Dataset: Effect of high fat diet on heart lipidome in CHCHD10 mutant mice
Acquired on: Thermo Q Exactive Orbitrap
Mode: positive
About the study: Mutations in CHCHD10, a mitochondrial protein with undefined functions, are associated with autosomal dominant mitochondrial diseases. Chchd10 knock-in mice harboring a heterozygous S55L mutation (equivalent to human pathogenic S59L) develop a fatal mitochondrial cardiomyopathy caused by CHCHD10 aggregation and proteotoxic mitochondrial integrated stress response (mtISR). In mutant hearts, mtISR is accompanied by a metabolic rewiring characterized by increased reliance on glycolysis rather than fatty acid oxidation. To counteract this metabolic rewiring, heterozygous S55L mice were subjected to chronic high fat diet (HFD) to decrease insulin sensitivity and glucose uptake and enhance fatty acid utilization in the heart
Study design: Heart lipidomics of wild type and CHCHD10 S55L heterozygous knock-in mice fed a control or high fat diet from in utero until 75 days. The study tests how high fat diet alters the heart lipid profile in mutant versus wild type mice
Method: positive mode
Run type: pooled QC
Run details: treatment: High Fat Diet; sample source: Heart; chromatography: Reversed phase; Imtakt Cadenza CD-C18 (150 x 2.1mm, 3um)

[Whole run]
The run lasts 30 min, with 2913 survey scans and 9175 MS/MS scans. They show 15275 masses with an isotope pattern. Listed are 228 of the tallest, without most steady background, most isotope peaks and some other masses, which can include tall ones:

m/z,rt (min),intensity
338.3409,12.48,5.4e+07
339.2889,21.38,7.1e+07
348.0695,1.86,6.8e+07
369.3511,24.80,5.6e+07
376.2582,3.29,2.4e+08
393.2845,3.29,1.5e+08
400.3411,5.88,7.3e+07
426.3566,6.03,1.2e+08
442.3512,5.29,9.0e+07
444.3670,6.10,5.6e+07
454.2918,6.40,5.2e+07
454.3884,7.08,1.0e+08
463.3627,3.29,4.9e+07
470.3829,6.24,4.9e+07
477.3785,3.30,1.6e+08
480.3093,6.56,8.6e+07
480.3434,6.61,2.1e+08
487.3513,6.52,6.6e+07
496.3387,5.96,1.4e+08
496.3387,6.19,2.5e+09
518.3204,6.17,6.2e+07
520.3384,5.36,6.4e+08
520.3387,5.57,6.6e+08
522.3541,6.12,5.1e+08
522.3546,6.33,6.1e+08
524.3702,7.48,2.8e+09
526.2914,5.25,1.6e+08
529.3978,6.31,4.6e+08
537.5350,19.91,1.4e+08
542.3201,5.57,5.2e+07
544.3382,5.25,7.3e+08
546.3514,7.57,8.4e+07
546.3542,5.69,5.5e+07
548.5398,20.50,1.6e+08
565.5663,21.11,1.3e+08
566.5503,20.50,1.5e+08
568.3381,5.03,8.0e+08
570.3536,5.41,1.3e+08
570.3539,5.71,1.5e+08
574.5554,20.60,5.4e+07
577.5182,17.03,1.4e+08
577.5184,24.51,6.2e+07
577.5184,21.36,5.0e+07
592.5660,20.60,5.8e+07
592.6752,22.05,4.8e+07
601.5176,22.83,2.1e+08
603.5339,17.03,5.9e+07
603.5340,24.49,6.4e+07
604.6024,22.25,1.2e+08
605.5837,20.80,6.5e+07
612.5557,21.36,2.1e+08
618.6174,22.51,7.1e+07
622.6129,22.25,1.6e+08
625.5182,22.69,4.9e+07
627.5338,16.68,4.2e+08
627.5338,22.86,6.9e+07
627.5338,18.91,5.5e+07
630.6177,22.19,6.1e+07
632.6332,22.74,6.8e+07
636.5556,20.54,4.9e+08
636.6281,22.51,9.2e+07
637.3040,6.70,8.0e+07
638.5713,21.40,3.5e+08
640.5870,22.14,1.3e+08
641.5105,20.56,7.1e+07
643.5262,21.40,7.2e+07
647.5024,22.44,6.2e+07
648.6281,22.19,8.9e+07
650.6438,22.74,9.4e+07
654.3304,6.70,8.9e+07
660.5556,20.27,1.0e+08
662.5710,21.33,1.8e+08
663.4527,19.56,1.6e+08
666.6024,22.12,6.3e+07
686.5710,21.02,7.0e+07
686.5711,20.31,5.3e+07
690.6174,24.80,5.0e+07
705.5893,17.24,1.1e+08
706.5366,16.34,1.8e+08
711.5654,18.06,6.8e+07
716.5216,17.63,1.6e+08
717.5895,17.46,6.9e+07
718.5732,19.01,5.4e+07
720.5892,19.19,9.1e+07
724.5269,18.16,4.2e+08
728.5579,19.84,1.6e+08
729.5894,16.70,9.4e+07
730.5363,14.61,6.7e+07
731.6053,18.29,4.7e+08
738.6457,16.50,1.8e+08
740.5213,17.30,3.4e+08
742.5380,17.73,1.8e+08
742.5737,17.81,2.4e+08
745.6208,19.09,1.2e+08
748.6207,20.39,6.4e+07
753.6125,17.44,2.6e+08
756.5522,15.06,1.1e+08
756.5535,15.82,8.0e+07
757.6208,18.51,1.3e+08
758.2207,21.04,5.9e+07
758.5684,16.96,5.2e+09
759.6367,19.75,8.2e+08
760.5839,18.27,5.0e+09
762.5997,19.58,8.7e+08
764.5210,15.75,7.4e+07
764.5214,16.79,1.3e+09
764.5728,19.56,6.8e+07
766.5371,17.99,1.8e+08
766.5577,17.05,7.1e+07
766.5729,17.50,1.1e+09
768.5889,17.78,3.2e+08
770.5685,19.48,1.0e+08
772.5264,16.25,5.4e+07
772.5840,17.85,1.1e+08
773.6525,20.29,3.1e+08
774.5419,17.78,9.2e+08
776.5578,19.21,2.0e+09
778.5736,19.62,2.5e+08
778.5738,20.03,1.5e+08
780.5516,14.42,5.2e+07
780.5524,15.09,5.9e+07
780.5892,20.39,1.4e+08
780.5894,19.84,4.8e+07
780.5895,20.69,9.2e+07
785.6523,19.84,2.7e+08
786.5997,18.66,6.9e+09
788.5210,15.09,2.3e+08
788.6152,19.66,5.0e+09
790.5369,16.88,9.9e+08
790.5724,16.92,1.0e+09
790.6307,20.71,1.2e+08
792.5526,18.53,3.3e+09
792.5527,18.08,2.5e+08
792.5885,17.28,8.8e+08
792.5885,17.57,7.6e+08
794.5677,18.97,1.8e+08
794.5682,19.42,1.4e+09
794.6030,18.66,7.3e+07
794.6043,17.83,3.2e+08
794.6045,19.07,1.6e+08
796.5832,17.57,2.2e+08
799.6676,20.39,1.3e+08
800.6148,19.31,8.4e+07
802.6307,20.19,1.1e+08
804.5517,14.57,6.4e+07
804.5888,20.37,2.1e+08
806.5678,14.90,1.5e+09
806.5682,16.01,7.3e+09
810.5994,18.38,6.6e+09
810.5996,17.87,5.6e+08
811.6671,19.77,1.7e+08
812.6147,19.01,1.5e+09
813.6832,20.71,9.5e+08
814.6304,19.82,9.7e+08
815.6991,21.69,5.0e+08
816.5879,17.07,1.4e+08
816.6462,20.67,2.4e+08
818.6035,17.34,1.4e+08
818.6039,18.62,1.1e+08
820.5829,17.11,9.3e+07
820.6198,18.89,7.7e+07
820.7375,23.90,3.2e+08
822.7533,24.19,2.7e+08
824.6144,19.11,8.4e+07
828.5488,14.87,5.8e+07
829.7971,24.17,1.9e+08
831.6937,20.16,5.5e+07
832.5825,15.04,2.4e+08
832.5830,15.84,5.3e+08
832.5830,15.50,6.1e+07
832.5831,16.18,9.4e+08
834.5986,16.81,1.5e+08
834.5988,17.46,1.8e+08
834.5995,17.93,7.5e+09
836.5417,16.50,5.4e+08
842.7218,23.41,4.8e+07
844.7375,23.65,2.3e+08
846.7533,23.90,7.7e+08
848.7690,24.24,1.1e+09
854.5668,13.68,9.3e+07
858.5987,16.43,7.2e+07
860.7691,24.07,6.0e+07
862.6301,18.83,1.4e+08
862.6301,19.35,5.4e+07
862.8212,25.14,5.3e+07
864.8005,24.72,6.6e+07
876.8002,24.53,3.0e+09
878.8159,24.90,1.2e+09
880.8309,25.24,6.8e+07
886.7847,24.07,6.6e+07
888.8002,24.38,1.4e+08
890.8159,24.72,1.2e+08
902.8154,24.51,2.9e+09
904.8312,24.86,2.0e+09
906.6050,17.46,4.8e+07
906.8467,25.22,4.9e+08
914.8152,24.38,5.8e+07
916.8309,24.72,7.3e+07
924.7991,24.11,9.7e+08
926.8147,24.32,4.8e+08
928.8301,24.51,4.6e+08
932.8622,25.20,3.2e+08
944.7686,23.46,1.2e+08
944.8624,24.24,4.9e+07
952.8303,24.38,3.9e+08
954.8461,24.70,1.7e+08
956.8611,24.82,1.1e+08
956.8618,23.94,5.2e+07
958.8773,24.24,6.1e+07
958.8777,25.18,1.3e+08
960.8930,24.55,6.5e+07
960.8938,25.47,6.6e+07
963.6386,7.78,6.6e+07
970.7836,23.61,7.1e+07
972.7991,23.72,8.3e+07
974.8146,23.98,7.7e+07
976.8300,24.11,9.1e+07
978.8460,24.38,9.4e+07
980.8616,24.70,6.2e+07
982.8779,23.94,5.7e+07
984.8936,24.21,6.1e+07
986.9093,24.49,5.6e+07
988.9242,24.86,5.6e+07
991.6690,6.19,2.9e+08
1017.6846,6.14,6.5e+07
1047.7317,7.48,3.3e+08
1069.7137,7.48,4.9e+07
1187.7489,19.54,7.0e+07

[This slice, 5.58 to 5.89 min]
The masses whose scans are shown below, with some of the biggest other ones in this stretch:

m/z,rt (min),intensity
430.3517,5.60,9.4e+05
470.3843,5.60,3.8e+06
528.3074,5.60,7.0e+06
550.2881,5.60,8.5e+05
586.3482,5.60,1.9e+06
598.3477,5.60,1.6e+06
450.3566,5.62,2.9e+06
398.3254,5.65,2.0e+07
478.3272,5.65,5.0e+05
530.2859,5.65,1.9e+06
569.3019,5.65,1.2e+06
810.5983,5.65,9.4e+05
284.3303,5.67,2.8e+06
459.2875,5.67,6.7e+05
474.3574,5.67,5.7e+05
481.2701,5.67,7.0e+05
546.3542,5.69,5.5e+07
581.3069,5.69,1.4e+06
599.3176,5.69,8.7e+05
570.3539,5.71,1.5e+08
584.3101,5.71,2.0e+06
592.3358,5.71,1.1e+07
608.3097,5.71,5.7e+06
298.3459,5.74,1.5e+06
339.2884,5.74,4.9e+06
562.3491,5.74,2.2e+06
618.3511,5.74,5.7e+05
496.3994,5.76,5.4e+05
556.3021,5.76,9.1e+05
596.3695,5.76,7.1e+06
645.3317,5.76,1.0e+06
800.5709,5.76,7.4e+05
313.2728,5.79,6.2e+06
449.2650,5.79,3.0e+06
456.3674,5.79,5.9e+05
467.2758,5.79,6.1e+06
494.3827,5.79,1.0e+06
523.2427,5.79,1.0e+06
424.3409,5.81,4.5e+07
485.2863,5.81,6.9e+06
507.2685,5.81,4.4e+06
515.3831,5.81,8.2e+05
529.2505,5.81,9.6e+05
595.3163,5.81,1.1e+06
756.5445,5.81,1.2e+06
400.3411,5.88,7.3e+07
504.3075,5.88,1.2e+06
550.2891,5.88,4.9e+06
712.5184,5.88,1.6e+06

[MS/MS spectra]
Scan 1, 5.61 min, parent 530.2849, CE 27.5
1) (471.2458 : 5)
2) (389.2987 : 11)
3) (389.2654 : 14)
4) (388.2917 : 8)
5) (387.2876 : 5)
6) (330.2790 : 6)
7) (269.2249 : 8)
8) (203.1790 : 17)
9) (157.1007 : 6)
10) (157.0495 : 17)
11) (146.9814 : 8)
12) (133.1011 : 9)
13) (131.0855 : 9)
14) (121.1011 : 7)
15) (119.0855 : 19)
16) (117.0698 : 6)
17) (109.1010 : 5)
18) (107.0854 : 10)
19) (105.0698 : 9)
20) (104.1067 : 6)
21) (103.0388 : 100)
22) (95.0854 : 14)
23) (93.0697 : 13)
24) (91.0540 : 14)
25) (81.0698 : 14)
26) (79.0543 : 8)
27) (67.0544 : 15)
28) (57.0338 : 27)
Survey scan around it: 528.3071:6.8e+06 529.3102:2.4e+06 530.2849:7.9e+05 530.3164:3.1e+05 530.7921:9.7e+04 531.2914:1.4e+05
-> The ion is C26H45NO8P+. Class: Glycerophospholipids.
Peak assignments:
387.2876 C25H39O3+
330.2790 C22H36NO+
203.1790 C15H23+
157.1007 C12H13+
157.0495 C7H9O4+
133.1011 C10H13+
131.0855 C10H11+
121.1011 C9H13+
119.0855 C9H11+
117.0698 C9H9+
109.1010 C8H13+
107.0854 C8H11+
105.0698 C8H9+
104.1067 C5H14NO+
103.0388 C4H7O3+
95.0854 C7H11+
93.0697 C7H9+
91.0540 C7H7+
81.0698 C6H9+
79.0543 C6H7+
67.0544 C5H7+
57.0338 C3H5O+

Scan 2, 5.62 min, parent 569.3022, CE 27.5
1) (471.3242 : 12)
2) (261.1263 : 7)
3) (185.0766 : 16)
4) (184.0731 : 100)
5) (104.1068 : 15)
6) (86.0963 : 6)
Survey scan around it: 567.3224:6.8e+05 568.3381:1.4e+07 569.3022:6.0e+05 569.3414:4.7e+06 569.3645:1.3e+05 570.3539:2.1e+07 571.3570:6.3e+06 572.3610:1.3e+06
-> Small ions: 104.1068 C5H14NO+, 86.0963 C5H12N+. The spectrum may be mixed.

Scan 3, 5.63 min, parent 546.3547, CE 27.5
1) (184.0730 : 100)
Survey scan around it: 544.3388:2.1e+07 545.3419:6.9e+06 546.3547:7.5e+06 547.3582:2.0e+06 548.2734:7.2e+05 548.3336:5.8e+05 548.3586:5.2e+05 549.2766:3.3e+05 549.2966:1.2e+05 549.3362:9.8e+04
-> lysophosphatidylcholine; LPC 20:3; C28H52NO7P; [M+H]+. The chain is known only by its carbons and double bonds.

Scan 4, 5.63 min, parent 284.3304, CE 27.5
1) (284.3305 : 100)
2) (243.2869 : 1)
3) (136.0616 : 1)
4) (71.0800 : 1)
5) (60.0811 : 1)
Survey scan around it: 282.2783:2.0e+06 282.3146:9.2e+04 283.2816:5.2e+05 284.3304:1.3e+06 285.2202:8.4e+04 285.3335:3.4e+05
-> Best ion formula, uncertain: C19H42N+. This scan alone may not settle the call.

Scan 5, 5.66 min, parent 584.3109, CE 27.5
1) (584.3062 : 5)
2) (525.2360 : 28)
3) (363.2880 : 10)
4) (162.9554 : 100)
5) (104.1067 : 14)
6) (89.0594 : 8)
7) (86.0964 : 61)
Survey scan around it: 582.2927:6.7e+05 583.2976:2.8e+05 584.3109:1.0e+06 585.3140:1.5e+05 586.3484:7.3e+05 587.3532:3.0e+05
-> Elutes with scan 3, and together they fit one molecule, C28H52NO7P, as [M+H]+ there and [M+K]+ here. Tentatively the lipid LPC 20:3 (C28H52NO7P, [M+K]+). This ion alone may not settle the call.
Peak assignments:
584.3062 C28H52KNO7P+ (precursor)
525.2360 C25H43KO7P+ loss of C3H9N
363.2880 C23H39O3+
162.9554 C2H5KO4P+
104.1067 C5H14NO+
86.0964 C5H12N+

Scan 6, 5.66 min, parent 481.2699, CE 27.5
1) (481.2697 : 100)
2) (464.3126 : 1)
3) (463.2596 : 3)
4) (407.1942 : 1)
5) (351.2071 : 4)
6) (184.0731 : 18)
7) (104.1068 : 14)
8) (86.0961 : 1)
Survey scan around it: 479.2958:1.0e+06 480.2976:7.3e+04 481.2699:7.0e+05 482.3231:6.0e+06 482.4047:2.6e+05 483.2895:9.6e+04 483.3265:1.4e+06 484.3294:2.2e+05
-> Mass differences fit H2O to 463.2596. Small ions: 104.1068 C5H14NO+.

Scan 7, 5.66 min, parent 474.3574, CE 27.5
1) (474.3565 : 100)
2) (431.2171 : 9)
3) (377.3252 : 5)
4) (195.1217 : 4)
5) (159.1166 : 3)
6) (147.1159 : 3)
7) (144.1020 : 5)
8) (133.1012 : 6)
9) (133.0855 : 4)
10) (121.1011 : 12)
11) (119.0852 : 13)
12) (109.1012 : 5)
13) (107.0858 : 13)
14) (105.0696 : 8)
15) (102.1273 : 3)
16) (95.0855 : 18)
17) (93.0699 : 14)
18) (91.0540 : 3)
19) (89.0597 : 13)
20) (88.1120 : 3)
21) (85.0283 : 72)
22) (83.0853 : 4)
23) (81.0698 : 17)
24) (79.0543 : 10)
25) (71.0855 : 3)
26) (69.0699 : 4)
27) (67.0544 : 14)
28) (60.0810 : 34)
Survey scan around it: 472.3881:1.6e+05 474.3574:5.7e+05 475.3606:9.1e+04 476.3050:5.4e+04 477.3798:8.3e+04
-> The ion is C29H48NO4+. Class: Fatty Acyls.
Peak assignments:
474.3565 C29H48NO4+ (precursor)
159.1166 C12H15+
147.1159 C11H15+
144.1020 C7H14NO2+
133.1012 C10H13+
121.1011 C9H13+
119.0852 C9H11+
109.1012 C8H13+
107.0858 C8H11+
105.0696 C8H9+
102.1273 C6H16N+
95.0855 C7H11+
93.0699 C7H9+
91.0540 C7H7+
88.1120 C5H14N+
85.0283 C4H5O2+
83.0853 C6H11+
81.0698 C6H9+
79.0543 C6H7+
71.0855 C5H11+
69.0699 C5H9+
67.0544 C5H7+
60.0810 C3H10N+

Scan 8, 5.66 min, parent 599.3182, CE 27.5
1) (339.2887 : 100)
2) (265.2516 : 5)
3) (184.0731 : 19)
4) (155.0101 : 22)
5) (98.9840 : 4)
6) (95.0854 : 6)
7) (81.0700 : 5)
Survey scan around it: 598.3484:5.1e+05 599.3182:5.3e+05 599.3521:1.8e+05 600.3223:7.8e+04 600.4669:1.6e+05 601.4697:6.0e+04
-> [M+H]+ of LPI 18:1, C27H51O12P.
Peak assignments:
339.2887 C21H39O3+
265.2516 C18H33O+
155.0101 C3H8O5P+
98.9840 H4O4P+
95.0854 C7H11+
81.0700 C6H9+

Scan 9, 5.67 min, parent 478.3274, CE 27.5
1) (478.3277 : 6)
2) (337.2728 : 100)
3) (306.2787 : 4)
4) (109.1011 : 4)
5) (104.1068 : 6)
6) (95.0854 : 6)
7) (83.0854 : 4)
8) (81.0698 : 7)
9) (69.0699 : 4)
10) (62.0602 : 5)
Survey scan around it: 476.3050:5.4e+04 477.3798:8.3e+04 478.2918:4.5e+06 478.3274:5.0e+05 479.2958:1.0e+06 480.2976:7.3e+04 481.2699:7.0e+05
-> Small ions: 104.1068 C5H14NO+, 95.0854 C7H11+, 81.0698 C6H9+, 62.0602 C2H8NO+. Tentative formulas, best first: C26H44N3O5+ 0.34; C24H49NO6P+ 0.18. The spectrum may be mixed.

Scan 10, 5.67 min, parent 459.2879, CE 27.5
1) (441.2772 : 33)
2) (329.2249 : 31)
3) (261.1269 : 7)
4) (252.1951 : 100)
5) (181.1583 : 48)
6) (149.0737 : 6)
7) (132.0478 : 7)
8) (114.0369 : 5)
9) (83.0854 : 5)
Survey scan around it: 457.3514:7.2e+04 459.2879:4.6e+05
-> Mass differences fit H2O to 441.2772. Tentative formulas, best first: C23H43N2O5S+ 0.89. If right, neutral C23H42N2O5S, [M+H]+. Assuming C23H43N2O5S+: assigned product ions: 441.2772 C23H41N2O4S+, 329.2249 C17H33N2O2S+, 261.1269 C11H21N2O3S+, 252.1951 C15H26NO2+, 181.1583 C12H21O+, 149.0737 C5H13N2OS+, 132.0478 C5H10NOS+, 114.0369 C5H8NS+, 83.0854 C6H11+.

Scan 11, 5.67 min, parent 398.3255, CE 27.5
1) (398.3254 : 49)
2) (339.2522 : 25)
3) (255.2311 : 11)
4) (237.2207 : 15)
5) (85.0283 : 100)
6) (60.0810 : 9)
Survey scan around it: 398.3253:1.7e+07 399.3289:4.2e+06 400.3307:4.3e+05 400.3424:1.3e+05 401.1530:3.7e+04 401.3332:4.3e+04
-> CAR 16:1, C23H43NO4, [M+H]+; acylcarnitine by its class-specific fragments.
Peak assignments:
398.3254 C23H44NO4+ (precursor)
339.2522 C20H35O4+ loss of C3H9N
255.2311 C16H31O2+
237.2207 C16H29O+
85.0283 C4H5O2+
60.0810 C3H10N+

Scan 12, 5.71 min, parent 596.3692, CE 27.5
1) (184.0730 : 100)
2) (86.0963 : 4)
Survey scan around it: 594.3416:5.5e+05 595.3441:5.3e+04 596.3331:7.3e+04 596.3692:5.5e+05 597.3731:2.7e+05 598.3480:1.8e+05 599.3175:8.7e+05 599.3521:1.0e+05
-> [M+H]+ of LPC 24:6, C32H54NO7P.
Peak assignments:
86.0963 C5H12N+

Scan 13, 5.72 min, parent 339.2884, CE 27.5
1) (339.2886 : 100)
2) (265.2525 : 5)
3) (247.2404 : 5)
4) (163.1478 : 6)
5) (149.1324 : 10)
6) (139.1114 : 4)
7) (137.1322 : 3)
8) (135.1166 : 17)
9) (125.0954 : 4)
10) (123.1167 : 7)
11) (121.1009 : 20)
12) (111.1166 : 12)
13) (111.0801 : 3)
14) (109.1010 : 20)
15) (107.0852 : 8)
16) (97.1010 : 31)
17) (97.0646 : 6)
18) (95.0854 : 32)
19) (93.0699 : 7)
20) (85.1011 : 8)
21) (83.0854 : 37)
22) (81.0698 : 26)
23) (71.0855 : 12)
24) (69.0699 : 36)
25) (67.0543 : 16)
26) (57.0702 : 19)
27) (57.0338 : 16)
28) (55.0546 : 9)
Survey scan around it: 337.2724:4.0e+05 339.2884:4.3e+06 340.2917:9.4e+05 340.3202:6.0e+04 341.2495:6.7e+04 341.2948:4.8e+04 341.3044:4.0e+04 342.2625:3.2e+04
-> The ion is C21H39O3+. Class: Glycerolipids.
Peak assignments:
339.2886 C21H39O3+ (precursor)
265.2525 C18H33O+ loss of C3H6O2
163.1478 C12H19+
149.1324 C11H17+
139.1114 C9H15O+
137.1322 C10H17+
135.1166 C10H15+
125.0954 C8H13O+
123.1167 C9H15+
121.1009 C9H13+
111.1166 C8H15+
111.0801 C7H11O+
109.1010 C8H13+
107.0852 C8H11+
97.1010 C7H13+
97.0646 C6H9O+
95.0854 C7H11+
93.0699 C7H9+
85.1011 C6H13+
83.0854 C6H11+
81.0698 C6H9+
71.0855 C5H11+
69.0699 C5H9+
67.0543 C5H7+
57.0702 C4H9+
57.0338 C3H5O+
55.0546 C4H7+

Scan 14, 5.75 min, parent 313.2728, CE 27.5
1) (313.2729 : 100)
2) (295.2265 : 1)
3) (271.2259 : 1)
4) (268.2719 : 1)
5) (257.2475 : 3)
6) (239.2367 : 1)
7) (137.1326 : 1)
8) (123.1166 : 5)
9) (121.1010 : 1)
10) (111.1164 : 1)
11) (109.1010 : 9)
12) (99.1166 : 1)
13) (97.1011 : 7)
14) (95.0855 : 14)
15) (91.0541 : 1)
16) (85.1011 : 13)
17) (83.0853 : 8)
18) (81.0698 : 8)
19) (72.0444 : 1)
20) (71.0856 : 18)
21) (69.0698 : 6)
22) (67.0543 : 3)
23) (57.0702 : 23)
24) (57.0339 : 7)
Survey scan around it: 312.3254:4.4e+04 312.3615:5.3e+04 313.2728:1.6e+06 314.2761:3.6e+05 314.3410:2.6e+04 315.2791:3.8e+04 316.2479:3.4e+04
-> The ion is C19H37O3+. Class: Glycerolipids.
Peak assignments:
313.2729 C19H37O3+ (precursor)
271.2259 C16H31O3+ loss of C3H6
257.2475 C16H33O2+ loss of C3H4O
239.2367 C16H31O+ loss of C3H6O2
137.1326 C10H17+
123.1166 C9H15+
121.1010 C9H13+
111.1164 C8H15+
109.1010 C8H13+
99.1166 C7H15+
97.1011 C7H13+
95.0855 C7H11+
91.0541 C7H7+
85.1011 C6H13+
83.0853 C6H11+
81.0698 C6H9+
71.0856 C5H11+
69.0698 C5H9+
67.0543 C5H7+
57.0702 C4H9+
57.0339 C3H5O+

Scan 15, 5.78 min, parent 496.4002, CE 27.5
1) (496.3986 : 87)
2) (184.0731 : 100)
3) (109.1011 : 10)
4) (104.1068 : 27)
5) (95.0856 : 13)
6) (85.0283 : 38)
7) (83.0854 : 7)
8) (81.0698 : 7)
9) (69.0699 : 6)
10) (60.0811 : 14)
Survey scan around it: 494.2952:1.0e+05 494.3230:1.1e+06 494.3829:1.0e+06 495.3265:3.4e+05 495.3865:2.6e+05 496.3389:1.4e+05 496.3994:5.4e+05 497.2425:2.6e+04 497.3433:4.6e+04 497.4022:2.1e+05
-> Small ions: 109.1011 C8H13+, 104.1068 C5H14NO+, 95.0856 C7H11+, 85.0283 C4H5O2+, 83.0854 C6H11+, 81.0698 C6H9+, 69.0699 C5H9+, 60.0811 C3H10N+.

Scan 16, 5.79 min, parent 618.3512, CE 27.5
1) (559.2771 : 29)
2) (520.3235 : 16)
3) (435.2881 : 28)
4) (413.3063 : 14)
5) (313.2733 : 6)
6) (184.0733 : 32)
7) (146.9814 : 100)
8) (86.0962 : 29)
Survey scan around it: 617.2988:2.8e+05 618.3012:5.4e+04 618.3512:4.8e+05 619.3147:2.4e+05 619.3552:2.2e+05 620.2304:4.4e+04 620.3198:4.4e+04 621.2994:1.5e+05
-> Comes out with scan 12, and the two masses fit one molecule, C32H54NO7P, as [M+H]+ there and [M+Na]+ here. [M+Na]+ of LPC 24:6, C32H54NO7P. This ion alone may not settle the call.
Peak assignments:
559.2771 C29H45NaO7P+ loss of C3H9N
413.3063 C27H41O3+
313.2733 C19H37O3+
146.9814 C2H5NaO4P+
86.0962 C5H12N+

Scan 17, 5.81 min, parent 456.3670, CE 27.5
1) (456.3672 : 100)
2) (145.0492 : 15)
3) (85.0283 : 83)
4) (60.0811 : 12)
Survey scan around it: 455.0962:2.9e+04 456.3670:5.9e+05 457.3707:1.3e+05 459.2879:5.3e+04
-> acylcarnitine; CAR 19:1;O; C26H49NO5; [M+H]+. The places of the oxygens and of any double bond are not determined.
Peak assignments:
456.3672 C26H50NO5+ (precursor)
145.0492 C6H9O4+
85.0283 C4H5O2+
60.0811 C3H10N+

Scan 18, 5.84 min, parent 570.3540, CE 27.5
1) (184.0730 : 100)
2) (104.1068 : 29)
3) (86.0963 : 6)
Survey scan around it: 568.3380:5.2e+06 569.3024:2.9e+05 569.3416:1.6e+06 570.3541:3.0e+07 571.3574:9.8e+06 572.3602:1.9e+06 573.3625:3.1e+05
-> Fragments are those of a lysophosphatidylcholine. Mass fits LPC 22:5, C30H52NO7P, as [M+H]+.
Peak assignments:
104.1068 C5H14NO+
86.0963 C5H12N+

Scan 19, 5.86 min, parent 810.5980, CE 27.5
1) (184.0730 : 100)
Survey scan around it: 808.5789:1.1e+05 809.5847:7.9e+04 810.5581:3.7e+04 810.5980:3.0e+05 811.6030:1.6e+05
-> PC 38:4, C46H84NO8P, [M+H]+; phosphatidylcholine by its class-specific fragments.

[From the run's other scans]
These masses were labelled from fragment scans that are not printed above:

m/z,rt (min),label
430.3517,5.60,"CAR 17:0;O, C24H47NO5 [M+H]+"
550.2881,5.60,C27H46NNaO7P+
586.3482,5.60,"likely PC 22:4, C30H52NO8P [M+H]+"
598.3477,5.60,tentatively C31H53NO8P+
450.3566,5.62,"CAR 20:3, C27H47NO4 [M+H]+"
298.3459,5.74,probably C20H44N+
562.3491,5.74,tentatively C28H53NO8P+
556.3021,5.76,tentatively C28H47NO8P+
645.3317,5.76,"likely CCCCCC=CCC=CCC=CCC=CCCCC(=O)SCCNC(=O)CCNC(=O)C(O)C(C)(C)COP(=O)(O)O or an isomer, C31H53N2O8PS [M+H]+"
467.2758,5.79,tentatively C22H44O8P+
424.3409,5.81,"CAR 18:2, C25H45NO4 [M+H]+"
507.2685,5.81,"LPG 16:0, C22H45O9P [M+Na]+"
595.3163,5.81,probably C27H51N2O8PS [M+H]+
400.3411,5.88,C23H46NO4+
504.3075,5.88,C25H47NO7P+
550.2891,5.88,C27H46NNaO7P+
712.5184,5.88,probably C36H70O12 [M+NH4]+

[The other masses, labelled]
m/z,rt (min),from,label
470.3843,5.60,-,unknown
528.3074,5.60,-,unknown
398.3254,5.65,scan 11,"CAR 16:1, C23H43NO4 [M+H]+"
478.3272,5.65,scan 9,unknown
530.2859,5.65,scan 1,C26H45NO8P+
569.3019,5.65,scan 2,unknown
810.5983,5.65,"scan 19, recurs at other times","PC 38:4, C46H84NO8P [M+H]+ (perhaps background, or a peak's tail)"
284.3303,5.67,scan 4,tentatively C19H42N+
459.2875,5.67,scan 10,unknown
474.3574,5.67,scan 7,C29H48NO4+
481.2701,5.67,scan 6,unknown
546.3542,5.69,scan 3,"LPC 20:3, C28H52NO7P [M+H]+"
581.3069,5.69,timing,probably [M+H-H2O]+ of the molecule that gives 599.3176 (LPI 18:1)
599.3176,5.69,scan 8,"LPI 18:1, C27H51O12P [M+H]+"
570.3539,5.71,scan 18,"LPC 22:5, C30H52NO7P [M+H]+"
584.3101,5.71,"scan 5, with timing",probably [M+K]+ of the molecule that gives 546.3542 (LPC 20:3)
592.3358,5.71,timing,probably [M+Na]+ of the molecule that gives 570.3539 (LPC 22:5)
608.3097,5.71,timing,probably [M+K]+ of the molecule that gives 570.3539 (LPC 22:5)
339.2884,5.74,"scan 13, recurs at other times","C21H39O3+ (perhaps background, or a peak's tail)"
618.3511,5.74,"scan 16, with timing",probably [M+Na]+ of the molecule that gives 596.3695 (LPC 24:6)
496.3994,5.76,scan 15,unknown
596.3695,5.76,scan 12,"LPC 24:6, C32H54NO7P [M+H]+"
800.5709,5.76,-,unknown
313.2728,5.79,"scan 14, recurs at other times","C19H37O3+ (perhaps background, or a peak's tail)"
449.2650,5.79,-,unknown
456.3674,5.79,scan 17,"CAR 19:1;O, C26H49NO5 [M+H]+"
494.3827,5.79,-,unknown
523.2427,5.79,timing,probably [M+K]+ of the molecule that gives 507.2685 (LPG 16:0)
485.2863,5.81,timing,probably [M+H]+ of the molecule that gives 507.2685 (LPG 16:0)
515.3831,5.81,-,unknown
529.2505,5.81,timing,probably [M+2Na-H]+ of the molecule that gives 507.2685 (LPG 16:0)
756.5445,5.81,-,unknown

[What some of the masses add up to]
- At 5.69 min, 2 masses probably come from one molecule, LPC 20:3 (C28H52NO7P): 546.3542 [M+H]+ and 584.3101 [M+K]+.
- At 5.69 min, 2 masses probably come from one molecule, LPI 18:1 (C27H51O12P): 599.3176 [M+H]+ and 581.3069 [M+H-H2O]+.
- At 5.71 min, 3 masses probably come from one molecule, LPC 22:5 (C30H52NO7P): 570.3539 [M+H]+, 592.3358 [M+Na]+ and 608.3097 [M+K]+.
- At 5.76 min, 2 masses probably come from one molecule, LPC 24:6 (C32H54NO7P): 596.3695 [M+H]+ and 618.3511 [M+Na]+.
- At 5.81 min, 4 masses probably come from one molecule, LPG 16:0 (C22H45O9P): 507.2685 [M+Na]+, 485.2863 [M+H]+, 523.2427 [M+K]+ and 529.2505 [M+2Na-H]+.